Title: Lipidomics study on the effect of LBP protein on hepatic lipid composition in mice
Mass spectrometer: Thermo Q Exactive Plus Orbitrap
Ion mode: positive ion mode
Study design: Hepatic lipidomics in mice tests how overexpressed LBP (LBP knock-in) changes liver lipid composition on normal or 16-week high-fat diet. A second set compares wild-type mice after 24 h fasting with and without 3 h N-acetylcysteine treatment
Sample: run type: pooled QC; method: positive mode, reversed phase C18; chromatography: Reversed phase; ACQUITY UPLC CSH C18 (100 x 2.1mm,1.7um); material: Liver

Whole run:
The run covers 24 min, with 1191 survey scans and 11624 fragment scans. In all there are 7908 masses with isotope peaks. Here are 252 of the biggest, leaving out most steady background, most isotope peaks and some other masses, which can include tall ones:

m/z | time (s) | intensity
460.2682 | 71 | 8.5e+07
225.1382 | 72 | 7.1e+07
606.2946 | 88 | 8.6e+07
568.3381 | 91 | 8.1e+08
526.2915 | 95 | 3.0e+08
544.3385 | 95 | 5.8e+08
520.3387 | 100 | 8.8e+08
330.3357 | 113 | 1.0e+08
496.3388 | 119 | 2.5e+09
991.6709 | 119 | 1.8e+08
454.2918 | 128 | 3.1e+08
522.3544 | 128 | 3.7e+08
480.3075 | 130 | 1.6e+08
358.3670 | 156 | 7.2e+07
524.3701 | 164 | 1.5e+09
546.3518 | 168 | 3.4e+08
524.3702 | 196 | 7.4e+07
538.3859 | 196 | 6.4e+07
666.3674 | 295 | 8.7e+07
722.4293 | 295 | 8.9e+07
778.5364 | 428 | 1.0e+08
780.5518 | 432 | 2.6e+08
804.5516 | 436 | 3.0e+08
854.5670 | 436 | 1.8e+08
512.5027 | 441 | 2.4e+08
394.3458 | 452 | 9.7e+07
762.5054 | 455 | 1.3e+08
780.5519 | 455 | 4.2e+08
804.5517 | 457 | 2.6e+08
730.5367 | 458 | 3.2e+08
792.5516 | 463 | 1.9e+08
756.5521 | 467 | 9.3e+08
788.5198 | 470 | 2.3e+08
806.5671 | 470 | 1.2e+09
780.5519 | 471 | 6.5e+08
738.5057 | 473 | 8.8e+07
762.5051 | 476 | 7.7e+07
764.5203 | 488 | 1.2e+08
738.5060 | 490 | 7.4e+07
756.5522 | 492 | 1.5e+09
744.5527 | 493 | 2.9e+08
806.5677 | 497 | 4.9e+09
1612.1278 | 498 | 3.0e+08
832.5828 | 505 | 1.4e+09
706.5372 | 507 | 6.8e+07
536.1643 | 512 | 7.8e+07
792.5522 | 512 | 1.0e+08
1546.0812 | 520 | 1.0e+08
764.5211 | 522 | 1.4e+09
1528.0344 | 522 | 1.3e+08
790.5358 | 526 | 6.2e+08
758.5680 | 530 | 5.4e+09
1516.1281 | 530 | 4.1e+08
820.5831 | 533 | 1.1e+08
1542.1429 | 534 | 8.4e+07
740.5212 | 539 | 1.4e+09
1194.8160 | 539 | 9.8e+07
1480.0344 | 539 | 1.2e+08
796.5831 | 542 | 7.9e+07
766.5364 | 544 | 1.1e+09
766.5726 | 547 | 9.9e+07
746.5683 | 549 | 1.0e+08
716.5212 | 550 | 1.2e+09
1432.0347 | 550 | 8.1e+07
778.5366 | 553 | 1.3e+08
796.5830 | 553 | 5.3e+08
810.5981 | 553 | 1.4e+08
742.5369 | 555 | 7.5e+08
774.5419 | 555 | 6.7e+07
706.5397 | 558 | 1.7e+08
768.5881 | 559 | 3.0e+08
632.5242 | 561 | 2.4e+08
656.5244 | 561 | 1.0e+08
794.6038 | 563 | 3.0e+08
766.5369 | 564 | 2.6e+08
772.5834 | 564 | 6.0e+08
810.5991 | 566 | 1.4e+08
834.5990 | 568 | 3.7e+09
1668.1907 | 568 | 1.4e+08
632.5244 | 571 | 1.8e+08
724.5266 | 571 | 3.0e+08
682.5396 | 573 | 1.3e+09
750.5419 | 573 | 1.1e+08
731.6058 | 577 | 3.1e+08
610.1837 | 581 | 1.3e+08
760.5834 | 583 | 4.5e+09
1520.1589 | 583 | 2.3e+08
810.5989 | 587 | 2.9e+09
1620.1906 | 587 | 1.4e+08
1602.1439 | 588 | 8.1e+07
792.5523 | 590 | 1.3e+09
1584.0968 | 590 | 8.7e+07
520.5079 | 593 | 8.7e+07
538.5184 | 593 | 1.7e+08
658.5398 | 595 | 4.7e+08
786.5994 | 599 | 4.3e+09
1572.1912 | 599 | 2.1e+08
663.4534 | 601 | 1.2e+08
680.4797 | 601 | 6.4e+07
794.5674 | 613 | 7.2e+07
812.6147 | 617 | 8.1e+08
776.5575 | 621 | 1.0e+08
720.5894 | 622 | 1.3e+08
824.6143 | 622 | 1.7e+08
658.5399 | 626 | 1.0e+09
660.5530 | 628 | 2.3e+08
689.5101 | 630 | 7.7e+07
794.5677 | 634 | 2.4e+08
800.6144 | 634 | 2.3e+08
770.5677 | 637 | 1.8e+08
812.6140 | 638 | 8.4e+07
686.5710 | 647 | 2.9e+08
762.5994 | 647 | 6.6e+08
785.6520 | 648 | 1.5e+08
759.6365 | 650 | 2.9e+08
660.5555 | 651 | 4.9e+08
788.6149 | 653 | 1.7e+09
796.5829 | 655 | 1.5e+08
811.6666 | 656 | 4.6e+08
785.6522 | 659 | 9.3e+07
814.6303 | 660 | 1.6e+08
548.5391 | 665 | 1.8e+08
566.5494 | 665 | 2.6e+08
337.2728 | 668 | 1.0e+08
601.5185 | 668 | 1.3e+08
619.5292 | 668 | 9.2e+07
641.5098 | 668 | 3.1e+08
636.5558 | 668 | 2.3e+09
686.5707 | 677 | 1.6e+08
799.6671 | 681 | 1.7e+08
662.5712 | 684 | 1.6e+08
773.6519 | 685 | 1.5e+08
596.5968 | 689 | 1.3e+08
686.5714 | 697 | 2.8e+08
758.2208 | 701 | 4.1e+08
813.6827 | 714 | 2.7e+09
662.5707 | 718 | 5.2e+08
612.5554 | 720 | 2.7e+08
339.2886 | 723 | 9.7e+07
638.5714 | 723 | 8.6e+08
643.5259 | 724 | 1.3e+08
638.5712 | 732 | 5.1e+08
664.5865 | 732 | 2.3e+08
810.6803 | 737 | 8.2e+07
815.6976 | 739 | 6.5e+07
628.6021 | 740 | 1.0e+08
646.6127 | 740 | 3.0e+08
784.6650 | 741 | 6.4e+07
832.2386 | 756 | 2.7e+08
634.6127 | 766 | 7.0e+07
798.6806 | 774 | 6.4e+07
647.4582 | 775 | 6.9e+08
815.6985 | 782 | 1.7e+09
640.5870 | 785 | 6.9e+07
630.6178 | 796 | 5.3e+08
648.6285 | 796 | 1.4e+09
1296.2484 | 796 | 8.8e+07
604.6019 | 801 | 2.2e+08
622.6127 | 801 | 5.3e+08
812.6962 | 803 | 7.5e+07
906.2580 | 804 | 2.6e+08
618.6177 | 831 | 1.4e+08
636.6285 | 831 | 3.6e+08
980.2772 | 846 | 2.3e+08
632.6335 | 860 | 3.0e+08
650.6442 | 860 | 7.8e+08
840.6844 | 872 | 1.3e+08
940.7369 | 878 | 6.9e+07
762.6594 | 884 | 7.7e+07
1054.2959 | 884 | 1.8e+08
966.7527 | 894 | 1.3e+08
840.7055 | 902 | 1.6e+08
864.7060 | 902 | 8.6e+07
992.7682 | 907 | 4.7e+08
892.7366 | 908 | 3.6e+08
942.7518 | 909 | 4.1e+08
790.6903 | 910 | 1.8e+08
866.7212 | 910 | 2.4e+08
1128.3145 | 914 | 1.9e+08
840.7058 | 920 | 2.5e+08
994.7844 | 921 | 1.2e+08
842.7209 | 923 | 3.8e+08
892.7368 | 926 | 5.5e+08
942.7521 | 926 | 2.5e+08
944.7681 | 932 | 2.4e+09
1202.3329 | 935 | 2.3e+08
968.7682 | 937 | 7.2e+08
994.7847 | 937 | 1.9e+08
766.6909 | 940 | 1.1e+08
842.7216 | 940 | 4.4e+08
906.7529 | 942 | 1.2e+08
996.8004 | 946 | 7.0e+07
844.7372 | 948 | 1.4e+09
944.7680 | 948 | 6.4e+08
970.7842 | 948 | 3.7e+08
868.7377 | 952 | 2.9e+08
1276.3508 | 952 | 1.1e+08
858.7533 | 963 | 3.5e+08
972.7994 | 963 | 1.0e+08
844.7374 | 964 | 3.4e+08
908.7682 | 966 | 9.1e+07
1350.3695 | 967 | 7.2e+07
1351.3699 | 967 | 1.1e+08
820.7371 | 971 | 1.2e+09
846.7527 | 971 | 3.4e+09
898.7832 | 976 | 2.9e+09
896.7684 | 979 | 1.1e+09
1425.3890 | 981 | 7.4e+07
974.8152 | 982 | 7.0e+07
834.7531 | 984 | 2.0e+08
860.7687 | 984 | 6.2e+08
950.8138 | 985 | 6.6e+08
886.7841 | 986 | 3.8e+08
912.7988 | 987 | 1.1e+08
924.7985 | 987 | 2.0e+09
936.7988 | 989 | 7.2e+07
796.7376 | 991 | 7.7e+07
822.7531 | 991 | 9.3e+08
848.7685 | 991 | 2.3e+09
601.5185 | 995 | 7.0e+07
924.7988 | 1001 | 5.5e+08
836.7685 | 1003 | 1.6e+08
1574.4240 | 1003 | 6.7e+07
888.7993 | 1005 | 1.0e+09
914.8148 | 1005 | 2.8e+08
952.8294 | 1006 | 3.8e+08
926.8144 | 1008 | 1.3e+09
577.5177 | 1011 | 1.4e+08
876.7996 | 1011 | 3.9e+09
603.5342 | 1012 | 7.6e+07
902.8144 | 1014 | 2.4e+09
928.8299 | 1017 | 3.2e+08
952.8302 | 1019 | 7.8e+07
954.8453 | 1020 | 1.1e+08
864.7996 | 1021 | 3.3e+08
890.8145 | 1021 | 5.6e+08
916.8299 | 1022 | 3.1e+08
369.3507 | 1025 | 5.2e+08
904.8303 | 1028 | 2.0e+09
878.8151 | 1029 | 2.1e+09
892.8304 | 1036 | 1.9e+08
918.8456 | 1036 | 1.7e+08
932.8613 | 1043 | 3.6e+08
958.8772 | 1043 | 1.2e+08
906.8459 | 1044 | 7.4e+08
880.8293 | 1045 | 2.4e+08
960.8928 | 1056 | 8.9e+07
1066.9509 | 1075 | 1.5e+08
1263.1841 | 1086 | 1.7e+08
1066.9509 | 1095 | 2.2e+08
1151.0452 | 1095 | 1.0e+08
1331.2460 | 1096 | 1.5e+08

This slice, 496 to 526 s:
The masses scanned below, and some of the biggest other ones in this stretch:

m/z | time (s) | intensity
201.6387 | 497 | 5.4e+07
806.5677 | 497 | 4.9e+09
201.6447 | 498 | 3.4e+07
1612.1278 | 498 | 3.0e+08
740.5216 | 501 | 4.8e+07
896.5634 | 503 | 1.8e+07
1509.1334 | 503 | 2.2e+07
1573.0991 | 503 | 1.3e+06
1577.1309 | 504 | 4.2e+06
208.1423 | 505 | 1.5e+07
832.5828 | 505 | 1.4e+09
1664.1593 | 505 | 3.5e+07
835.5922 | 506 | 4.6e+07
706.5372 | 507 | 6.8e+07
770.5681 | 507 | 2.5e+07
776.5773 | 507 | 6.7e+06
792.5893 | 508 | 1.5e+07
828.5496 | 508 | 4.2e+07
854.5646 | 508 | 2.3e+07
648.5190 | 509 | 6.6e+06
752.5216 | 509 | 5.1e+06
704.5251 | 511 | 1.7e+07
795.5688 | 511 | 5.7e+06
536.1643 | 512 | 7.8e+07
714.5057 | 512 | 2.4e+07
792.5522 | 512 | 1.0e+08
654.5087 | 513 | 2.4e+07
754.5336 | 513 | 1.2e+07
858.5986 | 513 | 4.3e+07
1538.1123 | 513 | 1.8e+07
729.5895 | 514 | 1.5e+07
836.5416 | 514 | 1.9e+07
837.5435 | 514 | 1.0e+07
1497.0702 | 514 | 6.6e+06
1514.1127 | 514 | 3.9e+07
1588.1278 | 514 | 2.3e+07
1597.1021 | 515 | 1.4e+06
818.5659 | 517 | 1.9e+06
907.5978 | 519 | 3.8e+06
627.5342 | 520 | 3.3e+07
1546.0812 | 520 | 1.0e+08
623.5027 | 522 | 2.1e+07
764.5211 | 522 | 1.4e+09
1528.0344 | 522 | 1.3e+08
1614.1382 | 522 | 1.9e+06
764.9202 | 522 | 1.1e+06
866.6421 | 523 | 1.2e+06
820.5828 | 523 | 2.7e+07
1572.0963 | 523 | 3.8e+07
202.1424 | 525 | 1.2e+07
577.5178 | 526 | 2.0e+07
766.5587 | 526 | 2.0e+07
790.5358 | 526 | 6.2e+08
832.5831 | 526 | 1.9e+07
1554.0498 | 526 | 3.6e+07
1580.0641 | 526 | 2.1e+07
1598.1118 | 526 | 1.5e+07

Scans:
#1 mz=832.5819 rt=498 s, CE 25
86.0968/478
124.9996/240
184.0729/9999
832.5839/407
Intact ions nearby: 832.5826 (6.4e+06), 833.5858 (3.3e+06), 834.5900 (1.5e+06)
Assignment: Likely formula C48H82NO8P ([M+H]+, ion C48H83NO8P+). (p = 0.99). Likely class: Glycerophospholipids.
Peak assignments:
832.5839 = precursor
184.0729 = C5H15NO4P+
86.0968 = C5H12N+

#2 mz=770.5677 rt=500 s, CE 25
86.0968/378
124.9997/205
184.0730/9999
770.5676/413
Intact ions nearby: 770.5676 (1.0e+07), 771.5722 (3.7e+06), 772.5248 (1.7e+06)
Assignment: The ion is C43H81NO8P+. (p = 0.99). Likely class: Glycerophospholipids.
Peak assignments:
770.5676 = precursor
184.0730 = C5H15NO4P+

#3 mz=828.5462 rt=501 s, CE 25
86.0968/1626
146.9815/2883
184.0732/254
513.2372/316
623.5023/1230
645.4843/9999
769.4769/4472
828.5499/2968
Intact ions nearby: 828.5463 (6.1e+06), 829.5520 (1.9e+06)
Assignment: Likely formula C46H80NO8P ([M+Na]+, ion C46H80NNaO8P+). (p = 0.97). Likely class: Glycerophospholipids.
Peak assignments:
828.5499 = precursor
769.4769 = C43H71NaO8P+ (C3H9N lost)
146.9815 = C2H5NaO4P+
86.0968 = C5H12N+

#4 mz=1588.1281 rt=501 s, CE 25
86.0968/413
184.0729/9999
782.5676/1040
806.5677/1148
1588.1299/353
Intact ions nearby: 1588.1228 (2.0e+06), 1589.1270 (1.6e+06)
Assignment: Ion formula probably C90H161N2O16P2+.
Peak assignments:
1588.1299 = precursor
184.0729 = C5H15NO4P+
86.0968 = C5H12N+

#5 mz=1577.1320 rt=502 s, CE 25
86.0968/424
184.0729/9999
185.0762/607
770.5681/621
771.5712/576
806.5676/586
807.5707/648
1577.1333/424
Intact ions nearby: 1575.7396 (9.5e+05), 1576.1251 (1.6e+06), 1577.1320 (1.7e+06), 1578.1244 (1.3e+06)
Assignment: Likely the lipid PC 36:5 (C44H78NO8P, [2M+NH4]+). Another ion of the same compound would help confirm this. (p = 0.87).
Peak assignments:
1577.1333 = precursor
86.0968 = C5H12N+

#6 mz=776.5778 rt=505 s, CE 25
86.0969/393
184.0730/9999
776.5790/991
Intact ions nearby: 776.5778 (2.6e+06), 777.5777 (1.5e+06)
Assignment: Likely the lipid PC 34:1;O (C42H82NO9P, [M+H]+). (p = 0.74).
Peak assignments:
776.5790 = precursor
184.0730 = C5H15NO4P+

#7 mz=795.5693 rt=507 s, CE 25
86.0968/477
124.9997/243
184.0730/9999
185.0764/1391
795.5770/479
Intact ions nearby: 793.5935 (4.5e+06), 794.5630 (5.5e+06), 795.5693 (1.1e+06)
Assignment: Ion formula probably C45H81NO8P+.

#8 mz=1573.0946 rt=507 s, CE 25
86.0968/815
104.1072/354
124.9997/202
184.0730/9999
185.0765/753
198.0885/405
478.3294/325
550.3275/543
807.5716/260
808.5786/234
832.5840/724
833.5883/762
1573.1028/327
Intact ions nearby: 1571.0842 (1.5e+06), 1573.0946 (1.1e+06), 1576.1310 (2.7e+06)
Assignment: Ion formula probably C88H156N3O16P2+.
Peak assignments:
1573.1028 = precursor
86.0968 = C5H12N+

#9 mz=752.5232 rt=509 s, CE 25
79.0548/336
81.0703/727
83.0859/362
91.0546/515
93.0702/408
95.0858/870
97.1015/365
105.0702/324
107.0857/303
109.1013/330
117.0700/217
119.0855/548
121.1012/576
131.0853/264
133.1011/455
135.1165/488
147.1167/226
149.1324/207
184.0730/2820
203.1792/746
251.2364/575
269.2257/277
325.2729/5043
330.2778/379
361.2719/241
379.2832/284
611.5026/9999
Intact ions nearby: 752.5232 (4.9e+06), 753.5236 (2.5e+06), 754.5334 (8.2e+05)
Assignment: The ion is C42H75NO8P+.

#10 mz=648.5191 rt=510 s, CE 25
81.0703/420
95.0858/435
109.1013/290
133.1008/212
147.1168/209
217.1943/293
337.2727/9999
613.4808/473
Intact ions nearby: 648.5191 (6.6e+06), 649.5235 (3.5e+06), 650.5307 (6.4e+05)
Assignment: Ion formula probably C39H70NO6+. A better scan would help confirm this.

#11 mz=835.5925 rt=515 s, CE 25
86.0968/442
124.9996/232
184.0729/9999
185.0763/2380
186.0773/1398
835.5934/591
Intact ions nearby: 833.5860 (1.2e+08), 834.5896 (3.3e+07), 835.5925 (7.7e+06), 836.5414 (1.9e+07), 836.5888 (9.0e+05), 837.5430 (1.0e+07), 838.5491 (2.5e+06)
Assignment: Ion formula probably C47H84N2O8P+.
Peak assignments:
835.5934 = precursor
184.0729 = C5H15NO4P+
86.0968 = C5H12N+

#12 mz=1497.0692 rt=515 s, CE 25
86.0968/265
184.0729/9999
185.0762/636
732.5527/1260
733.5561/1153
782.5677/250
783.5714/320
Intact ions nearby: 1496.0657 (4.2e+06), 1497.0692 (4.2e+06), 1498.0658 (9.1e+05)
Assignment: Likely the lipid PE 36:4 (C41H74NO8P, [2M+NH4]+). Another ion of the same compound would help confirm this. (p = 0.81)

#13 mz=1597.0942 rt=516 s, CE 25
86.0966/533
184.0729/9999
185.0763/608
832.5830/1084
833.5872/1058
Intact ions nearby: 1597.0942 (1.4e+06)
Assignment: Likely the lipid PE 40:7 (C45H76NO8P, [2M+NH4]+). Another ion of the same compound would help confirm this. (p = 0.88).
Peak assignments:
86.0966 = C5H12N+

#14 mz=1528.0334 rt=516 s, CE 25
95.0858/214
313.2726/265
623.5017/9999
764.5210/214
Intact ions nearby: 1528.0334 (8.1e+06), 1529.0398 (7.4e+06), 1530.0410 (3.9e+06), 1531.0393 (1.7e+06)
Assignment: The ion is C86H149N2O16P2+. Another ion of the same compound would help confirm this. Much of the strong signal is not assigned to this ion.

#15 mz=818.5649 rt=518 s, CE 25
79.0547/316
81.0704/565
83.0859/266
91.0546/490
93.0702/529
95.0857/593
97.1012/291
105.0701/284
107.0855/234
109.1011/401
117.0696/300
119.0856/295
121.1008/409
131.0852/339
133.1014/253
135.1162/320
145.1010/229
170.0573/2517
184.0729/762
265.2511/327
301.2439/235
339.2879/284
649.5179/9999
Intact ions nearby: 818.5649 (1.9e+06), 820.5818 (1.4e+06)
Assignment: Likely formula C47H80NO8P ([M+H]+, ion C47H81NO8P+). (p = 0.97). Likely class: Glycerophospholipids.
Peak assignments:
184.0729 = C5H15NO4P+
170.0573 = C4H13NO4P+
121.1008 = C9H13+
109.1011 = C8H13+
95.0857 = C7H11+
93.0702 = C7H9+
91.0546 = C7H7+
81.0704 = C6H9+

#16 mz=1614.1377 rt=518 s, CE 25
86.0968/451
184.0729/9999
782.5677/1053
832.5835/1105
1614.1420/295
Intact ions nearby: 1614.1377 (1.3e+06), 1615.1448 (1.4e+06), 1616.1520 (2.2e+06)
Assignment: Ion formula probably C90H164N2NaO16P2+.
Peak assignments:
1614.1420 = precursor
86.0968 = C5H12N+

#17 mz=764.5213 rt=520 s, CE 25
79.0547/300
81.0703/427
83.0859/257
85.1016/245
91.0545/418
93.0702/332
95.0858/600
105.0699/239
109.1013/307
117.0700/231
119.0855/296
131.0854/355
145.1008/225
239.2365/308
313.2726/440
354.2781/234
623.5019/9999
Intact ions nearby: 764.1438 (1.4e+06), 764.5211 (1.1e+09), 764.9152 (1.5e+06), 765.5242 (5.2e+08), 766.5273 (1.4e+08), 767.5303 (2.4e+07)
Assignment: phosphatidylethanolamine; PE 38:6; C43H74NO8P; [M+H]+.
Peak assignments:
95.0858 = C7H11+
91.0545 = C7H7+
81.0703 = C6H9+

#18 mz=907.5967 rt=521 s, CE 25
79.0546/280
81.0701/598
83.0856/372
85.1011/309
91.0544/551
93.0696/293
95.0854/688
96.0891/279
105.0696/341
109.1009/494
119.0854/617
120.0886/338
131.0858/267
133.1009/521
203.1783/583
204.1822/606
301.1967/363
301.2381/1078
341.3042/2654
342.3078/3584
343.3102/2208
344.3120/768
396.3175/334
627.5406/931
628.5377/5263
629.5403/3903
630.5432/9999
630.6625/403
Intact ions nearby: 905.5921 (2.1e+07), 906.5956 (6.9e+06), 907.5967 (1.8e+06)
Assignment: Low-mass fragments fit 133.1009 C10H13+, 119.0854 C9H11+, 95.0854 C7H11+, 91.0544 C7H7+, 81.0701 C6H9+.

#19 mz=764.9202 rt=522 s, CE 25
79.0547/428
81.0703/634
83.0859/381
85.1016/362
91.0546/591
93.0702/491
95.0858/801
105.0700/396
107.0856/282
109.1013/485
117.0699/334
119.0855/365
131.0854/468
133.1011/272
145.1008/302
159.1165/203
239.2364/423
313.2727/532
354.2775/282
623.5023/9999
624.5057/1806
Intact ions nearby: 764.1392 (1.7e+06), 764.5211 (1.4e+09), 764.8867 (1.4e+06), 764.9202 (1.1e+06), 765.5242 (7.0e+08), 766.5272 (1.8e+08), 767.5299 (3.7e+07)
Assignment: Low-mass fragments fit 95.0858 C7H11+, 91.0546 C7H7+, 81.0703 C6H9+. The spectrum may be mixed.

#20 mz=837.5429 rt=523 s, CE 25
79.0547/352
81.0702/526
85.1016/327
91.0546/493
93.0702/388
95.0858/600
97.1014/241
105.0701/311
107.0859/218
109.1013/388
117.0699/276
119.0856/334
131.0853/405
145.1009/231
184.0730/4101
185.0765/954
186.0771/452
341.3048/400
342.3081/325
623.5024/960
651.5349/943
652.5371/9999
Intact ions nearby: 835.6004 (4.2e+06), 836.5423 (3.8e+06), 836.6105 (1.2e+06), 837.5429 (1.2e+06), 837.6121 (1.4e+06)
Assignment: The ion is C46H79NO10P+. The selected precursor is its M+1 isotope peak. The spectrum may be mixed.

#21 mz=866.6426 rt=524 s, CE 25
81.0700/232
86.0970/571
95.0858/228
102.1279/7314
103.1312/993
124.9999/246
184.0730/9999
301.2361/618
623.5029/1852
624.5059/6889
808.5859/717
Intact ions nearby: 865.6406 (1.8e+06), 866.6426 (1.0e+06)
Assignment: Low-mass fragments fit 102.1279 C6H16N+, 86.0970 C5H12N+.

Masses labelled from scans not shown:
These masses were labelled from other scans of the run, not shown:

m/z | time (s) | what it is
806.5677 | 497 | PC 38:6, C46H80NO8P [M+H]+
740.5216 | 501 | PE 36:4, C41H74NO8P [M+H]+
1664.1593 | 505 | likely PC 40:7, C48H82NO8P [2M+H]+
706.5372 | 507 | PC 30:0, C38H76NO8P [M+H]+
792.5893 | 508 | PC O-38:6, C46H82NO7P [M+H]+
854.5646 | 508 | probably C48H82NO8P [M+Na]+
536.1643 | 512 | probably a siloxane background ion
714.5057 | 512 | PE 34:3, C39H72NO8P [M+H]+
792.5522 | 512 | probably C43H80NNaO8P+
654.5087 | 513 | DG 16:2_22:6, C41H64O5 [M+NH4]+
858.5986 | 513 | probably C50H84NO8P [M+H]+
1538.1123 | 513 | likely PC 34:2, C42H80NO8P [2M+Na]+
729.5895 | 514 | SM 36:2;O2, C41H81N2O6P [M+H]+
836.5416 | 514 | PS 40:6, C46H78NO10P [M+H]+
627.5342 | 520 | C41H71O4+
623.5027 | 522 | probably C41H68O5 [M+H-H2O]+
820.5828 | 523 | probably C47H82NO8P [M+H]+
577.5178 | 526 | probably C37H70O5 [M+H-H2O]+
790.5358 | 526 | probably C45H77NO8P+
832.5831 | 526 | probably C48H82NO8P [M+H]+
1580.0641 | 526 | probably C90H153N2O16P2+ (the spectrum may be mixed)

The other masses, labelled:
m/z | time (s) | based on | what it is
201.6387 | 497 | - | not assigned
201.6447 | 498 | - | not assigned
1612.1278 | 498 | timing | probably [2M+H]+ of the molecule that gives 806.5677 (PC 38:6)
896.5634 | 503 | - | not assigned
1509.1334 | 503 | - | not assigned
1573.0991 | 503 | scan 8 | tentatively C88H156N3O16P2+
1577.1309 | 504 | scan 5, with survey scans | probably an isotope peak of 1576.1270, and not the ion that its scan alone suggests
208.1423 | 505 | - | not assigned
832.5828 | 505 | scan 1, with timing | probably [M+H]+ of the molecule that gives 1664.1593 (likely PC 40:7)
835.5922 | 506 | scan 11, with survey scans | probably an isotope peak of 832.5828, and not the ion that its scan alone suggests
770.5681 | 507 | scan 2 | C43H81NO8P+
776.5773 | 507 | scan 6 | likely PC 34:1;O, C42H82NO9P [M+H]+
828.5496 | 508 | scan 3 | probably C46H80NO8P [M+Na]+
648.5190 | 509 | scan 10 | tentatively C39H70NO6+
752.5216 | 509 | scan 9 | probably C42H75NO8P+
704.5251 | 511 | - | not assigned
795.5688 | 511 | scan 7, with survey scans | probably an isotope peak of 792.5522
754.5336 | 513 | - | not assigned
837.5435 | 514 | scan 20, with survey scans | probably an isotope peak of 836.5416
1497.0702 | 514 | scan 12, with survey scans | probably an isotope peak of 1496.0665, and not the ion that its scan alone suggests
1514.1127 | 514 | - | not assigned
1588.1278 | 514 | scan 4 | tentatively C90H161N2O16P2+
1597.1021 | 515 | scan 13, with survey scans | probably an isotope peak of 1596.0957, and not the ion that its scan alone suggests
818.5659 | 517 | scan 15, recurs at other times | probably C47H80NO8P [M+H]+ (perhaps background, or a peak's tail)
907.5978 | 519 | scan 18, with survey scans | probably an isotope peak of 904.5887
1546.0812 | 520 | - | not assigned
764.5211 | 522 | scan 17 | PE 38:6, C43H74NO8P [M+H]+
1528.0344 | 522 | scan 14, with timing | probably [2M+H]+ of the molecule that gives 764.5211 (PE 38:6)
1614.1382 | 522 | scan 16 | tentatively C90H164N2NaO16P2+
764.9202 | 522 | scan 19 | not assigned
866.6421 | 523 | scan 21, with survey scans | probably an isotope peak of 865.6411
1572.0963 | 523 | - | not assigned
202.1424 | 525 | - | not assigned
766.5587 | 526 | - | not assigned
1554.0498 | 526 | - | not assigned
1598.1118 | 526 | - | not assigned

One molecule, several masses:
- At 497 s, 2 masses probably come from one molecule, PC 38:6 (C46H80NO8P): 806.5677 [M+H]+ and 1612.1278 [2M+H]+.
- At 505 s, 2 masses probably come from one molecule, likely PC 40:7 (C48H82NO8P): 1664.1593 [2M+H]+ and 832.5828 [M+H]+.
- At 522 s, 2 masses probably come from one molecule, PE 38:6 (C43H74NO8P): 764.5211 [M+H]+ and 1528.0344 [2M+H]+.